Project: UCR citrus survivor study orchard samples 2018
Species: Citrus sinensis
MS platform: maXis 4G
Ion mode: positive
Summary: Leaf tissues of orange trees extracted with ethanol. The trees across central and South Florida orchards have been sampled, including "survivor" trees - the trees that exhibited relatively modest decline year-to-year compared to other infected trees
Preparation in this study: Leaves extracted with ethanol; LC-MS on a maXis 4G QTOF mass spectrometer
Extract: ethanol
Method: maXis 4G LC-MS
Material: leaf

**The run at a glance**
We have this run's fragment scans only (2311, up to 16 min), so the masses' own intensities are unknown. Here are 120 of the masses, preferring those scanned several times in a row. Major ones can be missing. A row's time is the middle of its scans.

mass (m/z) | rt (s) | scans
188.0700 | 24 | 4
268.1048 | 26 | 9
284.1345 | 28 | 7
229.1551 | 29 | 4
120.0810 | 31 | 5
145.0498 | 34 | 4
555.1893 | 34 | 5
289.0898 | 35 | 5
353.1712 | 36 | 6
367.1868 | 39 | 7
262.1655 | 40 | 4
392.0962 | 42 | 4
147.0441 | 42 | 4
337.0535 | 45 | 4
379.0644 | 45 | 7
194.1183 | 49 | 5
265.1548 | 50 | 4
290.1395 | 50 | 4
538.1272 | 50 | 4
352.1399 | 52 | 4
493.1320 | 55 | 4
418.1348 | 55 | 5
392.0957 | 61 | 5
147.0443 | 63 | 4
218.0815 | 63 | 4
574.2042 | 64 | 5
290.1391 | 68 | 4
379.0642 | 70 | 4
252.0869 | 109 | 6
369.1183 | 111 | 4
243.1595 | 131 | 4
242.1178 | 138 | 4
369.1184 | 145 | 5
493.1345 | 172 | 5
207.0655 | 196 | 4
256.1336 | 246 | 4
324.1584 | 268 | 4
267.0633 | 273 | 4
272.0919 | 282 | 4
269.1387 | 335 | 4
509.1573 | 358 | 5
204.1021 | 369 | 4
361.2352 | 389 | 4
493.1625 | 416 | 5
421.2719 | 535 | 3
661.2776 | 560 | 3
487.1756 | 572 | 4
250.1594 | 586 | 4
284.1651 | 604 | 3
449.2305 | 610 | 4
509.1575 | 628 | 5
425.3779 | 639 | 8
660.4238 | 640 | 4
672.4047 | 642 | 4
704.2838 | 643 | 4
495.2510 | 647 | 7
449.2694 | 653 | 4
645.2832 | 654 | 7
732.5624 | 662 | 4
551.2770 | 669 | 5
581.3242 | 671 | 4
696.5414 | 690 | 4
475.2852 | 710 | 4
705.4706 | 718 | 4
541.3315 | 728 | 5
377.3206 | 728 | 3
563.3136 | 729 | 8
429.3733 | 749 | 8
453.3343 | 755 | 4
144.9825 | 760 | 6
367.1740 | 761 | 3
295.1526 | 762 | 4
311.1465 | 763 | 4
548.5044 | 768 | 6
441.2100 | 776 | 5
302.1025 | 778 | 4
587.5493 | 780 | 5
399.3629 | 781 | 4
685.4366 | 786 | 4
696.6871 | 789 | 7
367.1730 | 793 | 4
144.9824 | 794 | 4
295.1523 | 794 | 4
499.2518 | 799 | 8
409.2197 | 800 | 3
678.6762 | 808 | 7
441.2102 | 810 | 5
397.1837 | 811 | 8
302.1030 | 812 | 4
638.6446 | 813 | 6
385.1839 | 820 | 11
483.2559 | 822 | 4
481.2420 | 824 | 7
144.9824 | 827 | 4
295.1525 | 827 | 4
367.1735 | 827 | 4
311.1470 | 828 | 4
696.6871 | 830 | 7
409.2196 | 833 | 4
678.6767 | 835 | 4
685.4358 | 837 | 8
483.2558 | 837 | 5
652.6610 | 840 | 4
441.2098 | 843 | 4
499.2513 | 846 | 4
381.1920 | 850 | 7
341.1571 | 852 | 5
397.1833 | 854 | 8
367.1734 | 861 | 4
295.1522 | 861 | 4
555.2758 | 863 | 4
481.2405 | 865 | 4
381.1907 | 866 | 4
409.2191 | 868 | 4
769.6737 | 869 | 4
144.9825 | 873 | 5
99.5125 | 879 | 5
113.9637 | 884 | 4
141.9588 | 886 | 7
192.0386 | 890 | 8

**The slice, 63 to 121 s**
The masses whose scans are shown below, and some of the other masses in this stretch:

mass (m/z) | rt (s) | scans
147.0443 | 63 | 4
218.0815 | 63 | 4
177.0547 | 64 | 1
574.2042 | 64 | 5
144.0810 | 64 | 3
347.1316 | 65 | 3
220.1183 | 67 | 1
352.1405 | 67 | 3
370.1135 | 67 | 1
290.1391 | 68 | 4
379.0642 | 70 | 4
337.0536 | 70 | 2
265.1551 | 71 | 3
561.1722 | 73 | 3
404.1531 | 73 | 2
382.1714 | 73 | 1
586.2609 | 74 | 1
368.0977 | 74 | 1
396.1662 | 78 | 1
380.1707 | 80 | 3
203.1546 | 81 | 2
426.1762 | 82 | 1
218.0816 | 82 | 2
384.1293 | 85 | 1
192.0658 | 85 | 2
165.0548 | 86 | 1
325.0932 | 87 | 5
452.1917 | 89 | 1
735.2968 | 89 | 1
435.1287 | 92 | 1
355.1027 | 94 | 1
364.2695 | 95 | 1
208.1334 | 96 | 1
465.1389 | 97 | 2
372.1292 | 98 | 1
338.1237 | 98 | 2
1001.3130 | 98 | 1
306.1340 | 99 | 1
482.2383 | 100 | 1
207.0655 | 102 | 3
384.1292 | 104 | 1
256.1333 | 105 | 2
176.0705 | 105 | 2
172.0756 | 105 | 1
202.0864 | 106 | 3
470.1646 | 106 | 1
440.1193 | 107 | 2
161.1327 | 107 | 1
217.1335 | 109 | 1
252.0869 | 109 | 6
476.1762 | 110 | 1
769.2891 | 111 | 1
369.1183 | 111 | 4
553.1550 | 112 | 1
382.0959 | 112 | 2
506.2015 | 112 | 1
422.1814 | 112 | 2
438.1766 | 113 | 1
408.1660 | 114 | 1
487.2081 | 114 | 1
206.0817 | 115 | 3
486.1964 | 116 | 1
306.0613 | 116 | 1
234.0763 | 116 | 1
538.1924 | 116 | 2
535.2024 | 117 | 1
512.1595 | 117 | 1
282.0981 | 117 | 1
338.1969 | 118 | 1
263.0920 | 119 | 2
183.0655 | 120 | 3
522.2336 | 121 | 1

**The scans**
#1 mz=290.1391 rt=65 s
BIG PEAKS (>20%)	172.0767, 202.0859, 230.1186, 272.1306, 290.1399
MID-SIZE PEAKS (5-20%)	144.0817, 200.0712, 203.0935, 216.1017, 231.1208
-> Ion C16H20NO4+, likely [M+H]+ of C16H19NO4; structure open. Confidence 0.95.
Assigned peaks:
  m/z 144.0817 C10H10N+ (C6H10O4 lost)
  m/z 172.0767 C11H10NO+ (C5H10O3 lost)
  m/z 200.0712 C12H10NO2+ (C4H10O2 lost)
  m/z 202.0859 C12H12NO2+ (C4H8O2 lost)
  m/z 203.0935 C12H13NO2+•
  m/z 216.1017 C13H14NO2+ (C3H6O2 lost)
  m/z 230.1186 C14H16NO2+ (C2H4O2 lost)
  m/z 290.1399 C16H20NO4+ precursor

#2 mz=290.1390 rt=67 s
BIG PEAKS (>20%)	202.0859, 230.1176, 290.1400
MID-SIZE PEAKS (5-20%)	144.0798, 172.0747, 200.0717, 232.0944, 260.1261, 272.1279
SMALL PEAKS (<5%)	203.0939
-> Ion C16H20NO4+, likely [M+H]+ of C16H19NO4; structure open. Confidence 0.96. Class: Quinolines and derivatives.
Assigned peaks:
  m/z 200.0717 C12H10NO2+ (C4H10O2 lost)
  m/z 202.0859 C12H12NO2+ (C4H8O2 lost)
  m/z 203.0939 C12H13NO2+•
  m/z 230.1176 C14H16NO2+ (C2H4O2 lost)
  m/z 272.1279 C16H18NO3+ (H2O lost)
  m/z 290.1400 C16H20NO4+ precursor

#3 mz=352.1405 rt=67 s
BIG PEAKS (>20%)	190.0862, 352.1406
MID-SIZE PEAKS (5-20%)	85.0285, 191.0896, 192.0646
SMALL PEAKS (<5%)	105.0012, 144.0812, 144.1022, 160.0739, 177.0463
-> Ion C17H22NO7+, likely [M+H]+ of C17H21NO7; structure open. Confidence 0.91.
Assigned peaks:
  m/z 85.0285 C4H5O2+
  m/z 144.0812 C10H10N+
  m/z 144.1022 C7H14NO2+
  m/z 190.0862 C11H12NO2+ (C6H10O5 lost)
  m/z 352.1406 C17H22NO7+ precursor
Structure candidates for C17H21NO7 [M+H]+, most likely first:
  Cn1c(=O)cc(COC2OC(CO)C(O)C(O)C2O)c2ccccc21 (in silico) 9%
  Cn1c(COC2OC(CO)C(O)C(O)C2O)cc(=O)c2ccccc21 (in silico) 8%
  something else 83%

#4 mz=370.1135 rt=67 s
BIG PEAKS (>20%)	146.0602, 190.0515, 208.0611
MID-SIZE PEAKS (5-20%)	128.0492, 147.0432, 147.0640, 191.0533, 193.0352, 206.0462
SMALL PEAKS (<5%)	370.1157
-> Ion C16H20NO9+, likely [M+H]+ of C16H19NO9; structure open. Confidence 0.83.
Assigned peaks:
  m/z 128.0492 C9H6N+
  m/z 146.0602 C9H8NO+
  m/z 193.0352 C6H9O7+ (C10H11NO2 lost)
  m/z 208.0611 C10H10NO4+ (C6H10O5 lost)
  m/z 370.1157 C16H20NO9+ precursor
Structure candidates for C16H19NO9 [M+H]+, most likely first:
  O=C(O)CC1(O)C(=O)N(C2OC(CO)C(O)C(O)C2O)c2ccccc21 9%
  O=C(O)CC1(OC2OC(CO)C(O)C(O)C2O)C(=O)Nc2ccccc21 5%
  something else 86%

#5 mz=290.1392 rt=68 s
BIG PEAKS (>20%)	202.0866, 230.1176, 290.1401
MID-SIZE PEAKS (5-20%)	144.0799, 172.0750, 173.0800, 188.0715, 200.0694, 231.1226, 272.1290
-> Ion C16H20NO4+, likely [M+H]+ of C16H19NO4; structure open. Confidence 0.96.
Assigned peaks:
  m/z 144.0799 C10H10N+ (C6H10O4 lost)
  m/z 172.0750 C11H10NO+ (C5H10O3 lost)
  m/z 188.0715 C11H10NO2+ (C5H10O2 lost)
  m/z 202.0866 C12H12NO2+ (C4H8O2 lost)
  m/z 230.1176 C14H16NO2+ (C2H4O2 lost)
  m/z 272.1290 C16H18NO3+ (H2O lost)
  m/z 290.1401 C16H20NO4+ precursor

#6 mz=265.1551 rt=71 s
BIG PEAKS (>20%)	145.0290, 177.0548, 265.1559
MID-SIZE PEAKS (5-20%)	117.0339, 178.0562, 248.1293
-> Best structure, with high confidence: Feruloylputrescine, COc1cc(C=CC(=O)NCCCCN)ccc1O (C14H20N2O3, [M+H]+). Confidence 0.92.
Assigned peaks:
  m/z 117.0339 C8H5O+ (C6H16N2O2 lost)
  m/z 145.0290 C9H5O2+
  m/z 177.0548 C10H9O3+ feruloyl acylium
  m/z 248.1293 C14H18NO3+ (NH3 lost)
  m/z 265.1559 C14H21N2O3+ precursor
Structure candidates for C14H20N2O3 [M+H]+, most likely first:
  Feruloylputrescine, COc1cc(C=CC(=O)NCCCCN)ccc1O 92%
  something else 8%

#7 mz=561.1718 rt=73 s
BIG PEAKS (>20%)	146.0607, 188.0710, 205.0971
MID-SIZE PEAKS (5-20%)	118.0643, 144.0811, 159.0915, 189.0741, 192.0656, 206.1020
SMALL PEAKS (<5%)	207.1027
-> Small ions: 159.0915 C10H11N2+, 144.0811 C10H10N+.

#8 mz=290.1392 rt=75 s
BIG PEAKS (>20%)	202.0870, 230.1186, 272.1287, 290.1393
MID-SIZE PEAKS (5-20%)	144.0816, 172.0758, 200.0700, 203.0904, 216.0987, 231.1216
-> Ion C16H20NO4+, likely [M+H]+ of C16H19NO4; structure open. Confidence 0.97. Class: Quinolines and derivatives.
Assigned peaks:
  m/z 144.0816 C10H10N+ (C6H10O4 lost)
  m/z 172.0758 C11H10NO+ (C5H10O3 lost)
  m/z 200.0700 C12H10NO2+ (C4H10O2 lost)
  m/z 202.0870 C12H12NO2+ (C4H8O2 lost)
  m/z 230.1186 C14H16NO2+ (C2H4O2 lost)
  m/z 272.1287 C16H18NO3+ (H2O lost)
  m/z 290.1393 C16H20NO4+ precursor

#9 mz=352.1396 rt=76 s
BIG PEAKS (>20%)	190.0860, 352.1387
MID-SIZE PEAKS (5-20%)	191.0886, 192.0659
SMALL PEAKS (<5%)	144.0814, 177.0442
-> Ion C17H22NO7+, likely [M+H]+ of C17H21NO7; structure open. Confidence 0.96.
Assigned peaks:
  m/z 144.0814 C10H10N+
  m/z 190.0860 C11H12NO2+ (C6H10O5 lost)
  m/z 192.0659 C10H10NO3+ (C7H12O4 lost)
  m/z 352.1387 C17H22NO7+ precursor
Structure candidates for C17H21NO7 [M+H]+, most likely first:
  Cn1c(=O)cc(COC2OC(CO)C(O)C(O)C2O)c2ccccc21 (in silico) 9%
  Cn1c(COC2OC(CO)C(O)C(O)C2O)cc(=O)c2ccccc21 (in silico) 8%
  something else 83%

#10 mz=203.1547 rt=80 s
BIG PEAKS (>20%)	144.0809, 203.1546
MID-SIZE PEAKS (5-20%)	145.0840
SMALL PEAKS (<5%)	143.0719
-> The ion is C13H19N2+. Confidence 1.00. Class: Indoles and derivatives.
Assigned peaks:
  m/z 144.0809 C10H10N+ (C3H9N lost)
  m/z 203.1546 C13H19N2+ precursor

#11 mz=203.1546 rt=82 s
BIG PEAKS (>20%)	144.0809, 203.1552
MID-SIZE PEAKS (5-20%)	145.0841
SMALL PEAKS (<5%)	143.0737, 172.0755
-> The ion is C13H19N2+. Confidence 1.00.
Assigned peaks:
  m/z 144.0809 C10H10N+ (C3H9N lost)
  m/z 203.1552 C13H19N2+ precursor

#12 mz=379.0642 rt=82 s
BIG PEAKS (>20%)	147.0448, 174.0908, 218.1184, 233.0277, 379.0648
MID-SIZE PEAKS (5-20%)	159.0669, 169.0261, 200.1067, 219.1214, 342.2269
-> The ion is C15H16NaO10+.

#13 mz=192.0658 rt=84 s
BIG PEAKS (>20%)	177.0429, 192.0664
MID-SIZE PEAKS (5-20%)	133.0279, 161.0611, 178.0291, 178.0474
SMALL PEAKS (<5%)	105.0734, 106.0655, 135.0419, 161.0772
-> Ion C10H10NO3+, likely [M+H]+ of C10H9NO3; structure open. Confidence 0.81.
Assigned peaks:
  m/z 106.0655 C7H8N+ (C3H2O3 lost)
  m/z 133.0279 C8H5O2+ (C2H5NO lost)
  m/z 177.0429 C9H7NO3+•
  m/z 192.0664 C10H10NO3+ precursor

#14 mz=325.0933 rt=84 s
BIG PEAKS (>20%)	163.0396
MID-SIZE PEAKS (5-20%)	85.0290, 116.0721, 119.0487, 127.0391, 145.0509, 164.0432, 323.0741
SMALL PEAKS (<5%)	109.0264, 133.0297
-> Ion C16H13N4O4+, likely [M+H]+ of C16H12N4O4; structure open. Confidence 0.85.
Assigned peaks:
  m/z 85.0290 C4H5O2+
  m/z 119.0487 C8H7O+
  m/z 127.0391 C6H7O3+ (C10H6N4O lost)
  m/z 145.0509 C7H5N4+ (C9H8O4 lost)
  m/z 163.0396 C9H7O3+ (C7H6N4O lost)

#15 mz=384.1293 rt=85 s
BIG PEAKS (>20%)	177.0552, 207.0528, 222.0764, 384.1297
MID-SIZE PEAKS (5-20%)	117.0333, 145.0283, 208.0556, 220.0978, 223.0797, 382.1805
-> Ion C17H22NO9+, likely [M+H]+ of C17H21NO9; structure open. Confidence 0.83.
Assigned peaks:
  m/z 117.0333 C8H5O+
  m/z 145.0283 C9H5O2+
  m/z 177.0552 C10H9O3+
  m/z 207.0528 C10H9NO4+•
  m/z 220.0978 C12H14NO3+ (C5H8O6 lost)
  m/z 222.0764 C11H12NO4+ (C6H10O5 lost)
  m/z 384.1297 C17H22NO9+ precursor

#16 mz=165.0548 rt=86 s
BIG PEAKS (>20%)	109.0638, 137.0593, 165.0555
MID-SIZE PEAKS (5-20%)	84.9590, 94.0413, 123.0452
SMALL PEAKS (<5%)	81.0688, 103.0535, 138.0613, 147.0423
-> The ion is C9H9O3+. This scan alone may not settle the call. Confidence 0.98.
Assigned peaks:
  m/z 103.0535 C8H7+ (CH2O3 lost)
  m/z 123.0452 C7H7O2+ (C2H2O lost)
  m/z 137.0593 C8H9O2+ (CO lost)
  m/z 165.0555 C9H9O3+ precursor

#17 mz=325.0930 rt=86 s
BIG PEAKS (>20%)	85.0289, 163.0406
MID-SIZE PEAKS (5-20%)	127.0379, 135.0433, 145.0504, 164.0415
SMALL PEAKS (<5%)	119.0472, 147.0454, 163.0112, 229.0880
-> Precursor loses C6H10O5 to 163.0406. Small ions: 85.0289 C4H5O2+.

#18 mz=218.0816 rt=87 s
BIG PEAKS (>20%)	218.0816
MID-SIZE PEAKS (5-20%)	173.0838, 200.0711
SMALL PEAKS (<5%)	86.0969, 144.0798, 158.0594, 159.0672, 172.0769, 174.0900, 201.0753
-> Ion C12H12NO3+, likely [M+H]+ of C12H11NO3; structure open. This scan alone may not settle the call. Confidence 0.81.
Assigned peaks:
  m/z 158.0594 C10H8NO+ (C2H4O2 lost)
  m/z 159.0672 C10H9NO+•
  m/z 173.0838 C11H11NO+•
  m/z 200.0711 C12H10NO2+ (H2O lost)
  m/z 218.0816 C12H12NO3+ precursor
Structure candidates for C12H11NO3 [M+H]+, most likely first:
  2-(1-methyl-4-oxoquinolin-2-yl)acetic acid, Cn1c(CC(=O)O)cc(=O)c2ccccc21 31%
  2-(1-methyl-2-oxoquinolin-4-yl)acetic acid, Cn1c(=O)cc(CC(=O)O)c2ccccc21 4%
  something else 65%

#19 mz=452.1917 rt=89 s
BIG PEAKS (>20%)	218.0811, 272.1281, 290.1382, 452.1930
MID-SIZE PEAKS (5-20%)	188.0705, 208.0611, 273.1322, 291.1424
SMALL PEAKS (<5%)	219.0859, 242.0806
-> Ion C22H30NO9+, likely [M+H]+ of C22H29NO9; structure open. Confidence 0.96. Class: Quinolines and derivatives.
Assigned peaks:
  m/z 188.0705 C11H10NO2+
  m/z 208.0611 C10H10NO4+
  m/z 218.0811 C12H12NO3+
  m/z 242.0806 C14H12NO3+
  m/z 272.1281 C16H18NO3+ (C6H12O6 lost)
  m/z 290.1382 C16H20NO4+ (C6H10O5 lost)
  m/z 452.1930 C22H30NO9+ precursor

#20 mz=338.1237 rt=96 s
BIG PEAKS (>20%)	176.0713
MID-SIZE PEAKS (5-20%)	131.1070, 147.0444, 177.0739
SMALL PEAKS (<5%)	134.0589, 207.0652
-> Ion C16H20NO7+, likely [M+H]+ of C16H19NO7; structure open. Confidence 0.95.
Assigned peaks:
  m/z 131.1070 C7H15O2+
  m/z 147.0444 C9H7O2+ (C7H13NO5 lost)
  m/z 176.0713 C10H10NO2+ (C6H10O5 lost)
  m/z 207.0652 C11H11O4+ (C5H9NO3 lost)
Structure candidates for C16H19NO7 [M+H]+, most likely first:
  Cn1c(=O)cc(OC2OC(CO)C(O)C(O)C2O)c2ccccc21 (in silico) 14%
  something else 86%

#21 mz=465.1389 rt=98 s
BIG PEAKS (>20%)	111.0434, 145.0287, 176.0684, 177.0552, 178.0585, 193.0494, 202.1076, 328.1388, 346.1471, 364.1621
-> The ion is C22H25O11+. This scan alone may not settle the call. Confidence 0.92.
Assigned peaks:
  m/z 111.0434 C6H7O2+
  m/z 145.0287 C9H5O2+
  m/z 177.0552 C10H9O3+
  m/z 193.0494 C10H9O4+

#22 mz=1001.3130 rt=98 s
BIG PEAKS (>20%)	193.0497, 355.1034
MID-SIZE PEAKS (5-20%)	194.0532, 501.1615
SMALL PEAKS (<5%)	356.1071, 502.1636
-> The ion is C44H57O26+. Confidence 0.99. Class: Coumarins and derivatives.
Assigned peaks:
  m/z 193.0497 C10H9O4+
  m/z 355.1034 C16H19O9+
  m/z 501.1615 C22H29O13+

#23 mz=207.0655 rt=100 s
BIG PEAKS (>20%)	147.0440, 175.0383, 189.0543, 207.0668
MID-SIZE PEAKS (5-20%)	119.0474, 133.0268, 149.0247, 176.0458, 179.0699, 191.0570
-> The ion is C11H11O4+. Confidence 1.00.
Assigned peaks:
  m/z 147.0440 C9H7O2+ (C2H4O2 lost)
  m/z 175.0383 C10H7O3+ (CH4O lost)
  m/z 179.0699 C10H11O3+ (CO lost)
  m/z 189.0543 C11H9O3+ (H2O lost)
  m/z 207.0668 C11H11O4+ precursor

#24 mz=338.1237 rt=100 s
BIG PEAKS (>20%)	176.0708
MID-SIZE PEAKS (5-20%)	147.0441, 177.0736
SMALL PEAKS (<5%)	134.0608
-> Ion C16H20NO7+, likely [M+H]+ of C16H19NO7; structure open. Confidence 0.98.
Assigned peaks:
  m/z 134.0608 C8H8NO+
  m/z 147.0441 C9H7O2+ (C7H13NO5 lost)
  m/z 176.0708 C10H10NO2+ (C6H10O5 lost)
Structure candidates for C16H19NO7 [M+H]+, most likely first:
  Cn1c(=O)cc(OC2OC(CO)C(O)C(O)C2O)c2ccccc21 (in silico) 14%
  something else 86%

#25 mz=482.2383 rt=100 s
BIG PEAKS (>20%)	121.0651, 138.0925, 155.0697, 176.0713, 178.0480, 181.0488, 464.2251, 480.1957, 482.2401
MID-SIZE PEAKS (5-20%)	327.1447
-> Small ions: 121.0651 C8H9O+.

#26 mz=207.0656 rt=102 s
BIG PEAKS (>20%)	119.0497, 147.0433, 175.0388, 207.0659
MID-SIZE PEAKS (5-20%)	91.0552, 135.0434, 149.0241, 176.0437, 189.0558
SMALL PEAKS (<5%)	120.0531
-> [M+H-H2O]+ of C11H12O5, probably Sinapic acid, COc1cc(C=CC(=O)O)cc(OC)c1O. Confidence 0.80.
Assigned peaks:
  m/z 91.0552 C7H7+ benzyl/tropylium
  m/z 119.0497 C8H7O+ (C3H4O3 lost)
  m/z 135.0434 C8H7O2+ (C3H4O2 lost)
  m/z 147.0433 C9H7O2+ coumaroyl acylium
  m/z 149.0241 C8H5O3+ (C3H6O lost)
  m/z 175.0388 C10H7O3+ (CH4O lost)
  m/z 189.0558 C11H9O3+ (H2O lost)
  m/z 207.0659 C11H11O4+ precursor
Structure candidates for C11H12O5 [M+H-H2O]+, most likely first:
  Sinapic acid, COc1cc(C=CC(=O)O)cc(OC)c1O 80%
  something else 20%

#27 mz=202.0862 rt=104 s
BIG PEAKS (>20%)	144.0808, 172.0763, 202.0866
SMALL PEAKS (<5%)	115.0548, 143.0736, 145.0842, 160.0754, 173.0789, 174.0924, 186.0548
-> The ion is C12H12NO2+. Confidence 0.99.
Assigned peaks:
  m/z 115.0548 C9H7+ (C3H5NO2 lost)
  m/z 144.0808 C10H10N+ (C2H2O2 lost)
  m/z 160.0754 C10H10NO+ (C2H2O lost)
  m/z 172.0763 C11H10NO+ (CH2O lost)
  m/z 174.0924 C11H12NO+ (CO lost)
  m/z 186.0548 C11H8NO2+ (CH4 lost)
  m/z 202.0866 C12H12NO2+ precursor

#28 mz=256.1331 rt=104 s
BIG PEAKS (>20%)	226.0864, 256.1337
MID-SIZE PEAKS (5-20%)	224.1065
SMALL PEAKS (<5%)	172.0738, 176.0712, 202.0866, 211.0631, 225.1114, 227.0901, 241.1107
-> The ion is C16H18NO2+. Confidence 1.00. Class: Quinolines and derivatives.
Assigned peaks:
  m/z 176.0712 C10H10NO2+ (C6H8 lost)
  m/z 202.0866 C12H12NO2+ (C4H6 lost)
  m/z 224.1065 C15H14NO+ (CH4O lost)
  m/z 226.0864 C14H12NO2+ (C2H6 lost)
  m/z 241.1107 C15H15NO2+•
  m/z 256.1337 C16H18NO2+ precursor
Structure candidates for C16H17NO2 [M+H]+, most likely first:
  N-Methylschinifoline, C=C(C)C=Cc1c(OC)c2ccccc2n(C)c1=O 13%
  something else 87%

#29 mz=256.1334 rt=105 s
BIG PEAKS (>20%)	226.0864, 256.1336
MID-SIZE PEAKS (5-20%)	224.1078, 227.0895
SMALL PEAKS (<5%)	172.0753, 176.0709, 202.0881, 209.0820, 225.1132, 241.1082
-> The ion is C16H18NO2+. Confidence 1.00. Class: Quinolines and derivatives.
Assigned peaks:
  m/z 172.0753 C11H10NO+ (C5H8O lost)
  m/z 176.0709 C10H10NO2+ (C6H8 lost)
  m/z 224.1078 C15H14NO+ (CH4O lost)
  m/z 226.0864 C14H12NO2+ (C2H6 lost)
  m/z 256.1336 C16H18NO2+ precursor
Structure candidates for C16H17NO2 [M+H]+, most likely first:
  N-Methylschinifoline, C=C(C)C=Cc1c(OC)c2ccccc2n(C)c1=O 13%
  something else 87%

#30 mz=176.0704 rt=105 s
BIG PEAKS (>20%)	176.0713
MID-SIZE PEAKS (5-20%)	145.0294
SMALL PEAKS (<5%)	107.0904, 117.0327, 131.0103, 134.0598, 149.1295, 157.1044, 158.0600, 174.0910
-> Ion C10H10NO2+, likely [M+H]+ of C10H9NO2; structure open.

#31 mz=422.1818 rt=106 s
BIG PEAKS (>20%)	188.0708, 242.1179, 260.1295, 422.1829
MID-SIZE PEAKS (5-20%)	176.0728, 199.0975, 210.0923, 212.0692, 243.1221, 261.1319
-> Ion C21H28NO8+, likely [M+H]+ of C21H27NO8; structure open. Confidence 0.90. Class: Quinolines and derivatives.
Assigned peaks:
  m/z 188.0708 C11H10NO2+
  m/z 199.0975 C10H15O4+
  m/z 210.0923 C14H12NO+
  m/z 242.1179 C15H16NO2+ (C6H12O6 lost)
  m/z 422.1829 C21H28NO8+ precursor
Structure candidates for C21H27NO8 [M+H]+, most likely first:
  COc1c2c(nc3ccccc13)OC(C)(C)C(OC1OC(CO)C(O)C(O)C1O)C2 (in silico) 12%
  something else 88%

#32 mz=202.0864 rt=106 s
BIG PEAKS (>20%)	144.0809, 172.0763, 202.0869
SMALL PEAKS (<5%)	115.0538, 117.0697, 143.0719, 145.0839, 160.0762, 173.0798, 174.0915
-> The ion is C12H12NO2+. Confidence 0.99.
Assigned peaks:
  m/z 115.0538 C9H7+ (C3H5NO2 lost)
  m/z 117.0697 C9H9+ (C3H3NO2 lost)
  m/z 144.0809 C10H10N+ (C2H2O2 lost)
  m/z 160.0762 C10H10NO+ (C2H2O lost)
  m/z 172.0763 C11H10NO+ (CH2O lost)
  m/z 174.0915 C11H12NO+ (CO lost)
  m/z 202.0869 C12H12NO2+ precursor

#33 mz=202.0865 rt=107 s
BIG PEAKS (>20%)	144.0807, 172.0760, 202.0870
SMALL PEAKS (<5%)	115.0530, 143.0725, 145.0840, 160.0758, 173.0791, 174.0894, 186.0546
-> The ion is C12H12NO2+. Confidence 0.99.
Assigned peaks:
  m/z 144.0807 C10H10N+ (C2H2O2 lost)
  m/z 160.0758 C10H10NO+ (C2H2O lost)
  m/z 172.0760 C11H10NO+ (CH2O lost)
  m/z 186.0546 C11H8NO2+ (CH4 lost)
  m/z 202.0870 C12H12NO2+ precursor

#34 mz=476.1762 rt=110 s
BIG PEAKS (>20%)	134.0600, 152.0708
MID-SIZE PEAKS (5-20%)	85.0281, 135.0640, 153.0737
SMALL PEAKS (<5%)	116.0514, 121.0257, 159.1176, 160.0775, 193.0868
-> The ion is C20H30NO12+. Confidence 1.00.
Assigned peaks:
  m/z 85.0281 C4H5O2+
  m/z 134.0600 C8H8NO+
  m/z 152.0708 C8H10NO2+

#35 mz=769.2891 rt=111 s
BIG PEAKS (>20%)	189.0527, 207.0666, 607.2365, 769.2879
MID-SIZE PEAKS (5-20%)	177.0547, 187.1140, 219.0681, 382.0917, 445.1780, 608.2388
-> Ion formula probably C34H50NaO18+. This scan alone may not settle the call.

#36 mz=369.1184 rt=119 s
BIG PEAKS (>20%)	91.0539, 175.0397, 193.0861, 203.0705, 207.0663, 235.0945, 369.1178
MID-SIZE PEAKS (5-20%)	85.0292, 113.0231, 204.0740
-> The ion is C17H21O9+. Confidence 0.95.
Assigned peaks:
  m/z 85.0292 C4H5O2+
  m/z 91.0539 C7H7+
  m/z 113.0231 C5H5O3+
  m/z 175.0397 C10H7O3+ (C7H14O6 lost)
  m/z 193.0861 C11H13O3+ (C6H8O6 lost)
  m/z 203.0705 C12H11O3+ (C5H10O6 lost)
  m/z 207.0663 C11H11O4+ (C6H10O5 lost)
  m/z 369.1178 C17H21O9+ precursor

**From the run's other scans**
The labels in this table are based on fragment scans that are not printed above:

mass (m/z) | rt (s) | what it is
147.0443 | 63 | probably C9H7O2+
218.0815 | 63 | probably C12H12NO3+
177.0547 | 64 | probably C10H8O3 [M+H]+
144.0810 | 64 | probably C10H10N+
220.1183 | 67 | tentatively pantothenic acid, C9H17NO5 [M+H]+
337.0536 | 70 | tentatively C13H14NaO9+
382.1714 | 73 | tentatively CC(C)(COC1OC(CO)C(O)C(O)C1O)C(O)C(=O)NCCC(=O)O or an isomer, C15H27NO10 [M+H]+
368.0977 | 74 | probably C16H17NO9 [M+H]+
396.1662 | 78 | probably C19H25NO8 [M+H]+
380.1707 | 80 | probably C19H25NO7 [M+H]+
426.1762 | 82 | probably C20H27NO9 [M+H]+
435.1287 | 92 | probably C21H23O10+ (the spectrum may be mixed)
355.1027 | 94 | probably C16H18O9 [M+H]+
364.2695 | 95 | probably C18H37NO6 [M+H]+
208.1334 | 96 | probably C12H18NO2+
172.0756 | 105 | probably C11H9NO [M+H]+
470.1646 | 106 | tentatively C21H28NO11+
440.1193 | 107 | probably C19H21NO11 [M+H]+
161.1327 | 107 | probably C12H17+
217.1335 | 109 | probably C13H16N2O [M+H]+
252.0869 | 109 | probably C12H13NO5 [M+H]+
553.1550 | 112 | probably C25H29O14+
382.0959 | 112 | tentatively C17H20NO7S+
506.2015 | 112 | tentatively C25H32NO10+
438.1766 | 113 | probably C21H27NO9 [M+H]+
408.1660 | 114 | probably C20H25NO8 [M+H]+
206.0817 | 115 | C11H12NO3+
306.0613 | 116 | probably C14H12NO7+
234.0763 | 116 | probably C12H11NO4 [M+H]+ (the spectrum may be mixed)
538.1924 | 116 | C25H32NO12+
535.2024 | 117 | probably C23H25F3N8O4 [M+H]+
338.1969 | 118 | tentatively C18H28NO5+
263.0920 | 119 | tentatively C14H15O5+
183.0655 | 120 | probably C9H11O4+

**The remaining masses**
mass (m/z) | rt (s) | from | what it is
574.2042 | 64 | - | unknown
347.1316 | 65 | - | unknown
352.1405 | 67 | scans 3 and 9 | probably C17H21NO7 [M+H]+
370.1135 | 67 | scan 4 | probably C16H19NO9 [M+H]+
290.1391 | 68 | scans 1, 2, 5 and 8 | probably C16H19NO4 [M+H]+
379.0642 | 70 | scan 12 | probably C15H16NaO10+
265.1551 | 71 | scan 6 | Feruloylputrescine, C14H20N2O3 [M+H]+
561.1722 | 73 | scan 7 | unknown
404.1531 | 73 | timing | probably [M+Na]+ of the molecule that gives 382.1714 (C15H27NO10)
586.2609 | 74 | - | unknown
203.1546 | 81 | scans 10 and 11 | C13H19N2+
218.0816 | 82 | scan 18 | probably C12H11NO3 [M+H]+
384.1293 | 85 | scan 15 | probably C17H21NO9 [M+H]+
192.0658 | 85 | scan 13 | probably C10H9NO3 [M+H]+
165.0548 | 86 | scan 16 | probably C9H9O3+
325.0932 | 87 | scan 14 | probably C16H12N4O4 [M+H]+
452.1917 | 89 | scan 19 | probably C22H29NO9 [M+H]+
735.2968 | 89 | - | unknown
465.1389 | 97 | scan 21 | probably C22H25O11+
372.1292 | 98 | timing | probably [M+NH4]+ of the molecule that gives 355.1027 (C16H18O9)
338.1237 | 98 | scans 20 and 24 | probably C16H19NO7 [M+H]+
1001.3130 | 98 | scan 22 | C44H57O26+
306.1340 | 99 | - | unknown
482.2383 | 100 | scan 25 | unknown
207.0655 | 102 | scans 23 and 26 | likely Sinapic acid, C11H12O5 [M+H-H2O]+
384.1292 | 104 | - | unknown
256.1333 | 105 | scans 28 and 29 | C16H18NO2+
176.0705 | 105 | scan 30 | probably C10H9NO2 [M+H]+
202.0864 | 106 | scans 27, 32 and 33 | C12H12NO2+
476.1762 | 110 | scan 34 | C20H30NO12+
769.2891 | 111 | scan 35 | tentatively C34H50NaO18+
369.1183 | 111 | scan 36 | C17H21O9+
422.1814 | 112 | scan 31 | probably C21H27NO8 [M+H]+
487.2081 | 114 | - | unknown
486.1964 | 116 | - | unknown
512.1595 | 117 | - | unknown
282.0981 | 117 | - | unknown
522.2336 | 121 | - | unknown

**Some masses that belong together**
- At 73 s, 2 masses probably come from one molecule, tentatively CC(C)(COC1OC(CO)C(O)C(O)C1O)C(O)C(=O)NCCC(=O)O or an isomer (C15H27NO10): 382.1714 [M+H]+ and 404.1531 [M+Na]+.
- At 94 s, 2 masses probably come from one molecule, C16H18O9: 355.1027 [M+H]+ and 372.1292 [M+NH4]+.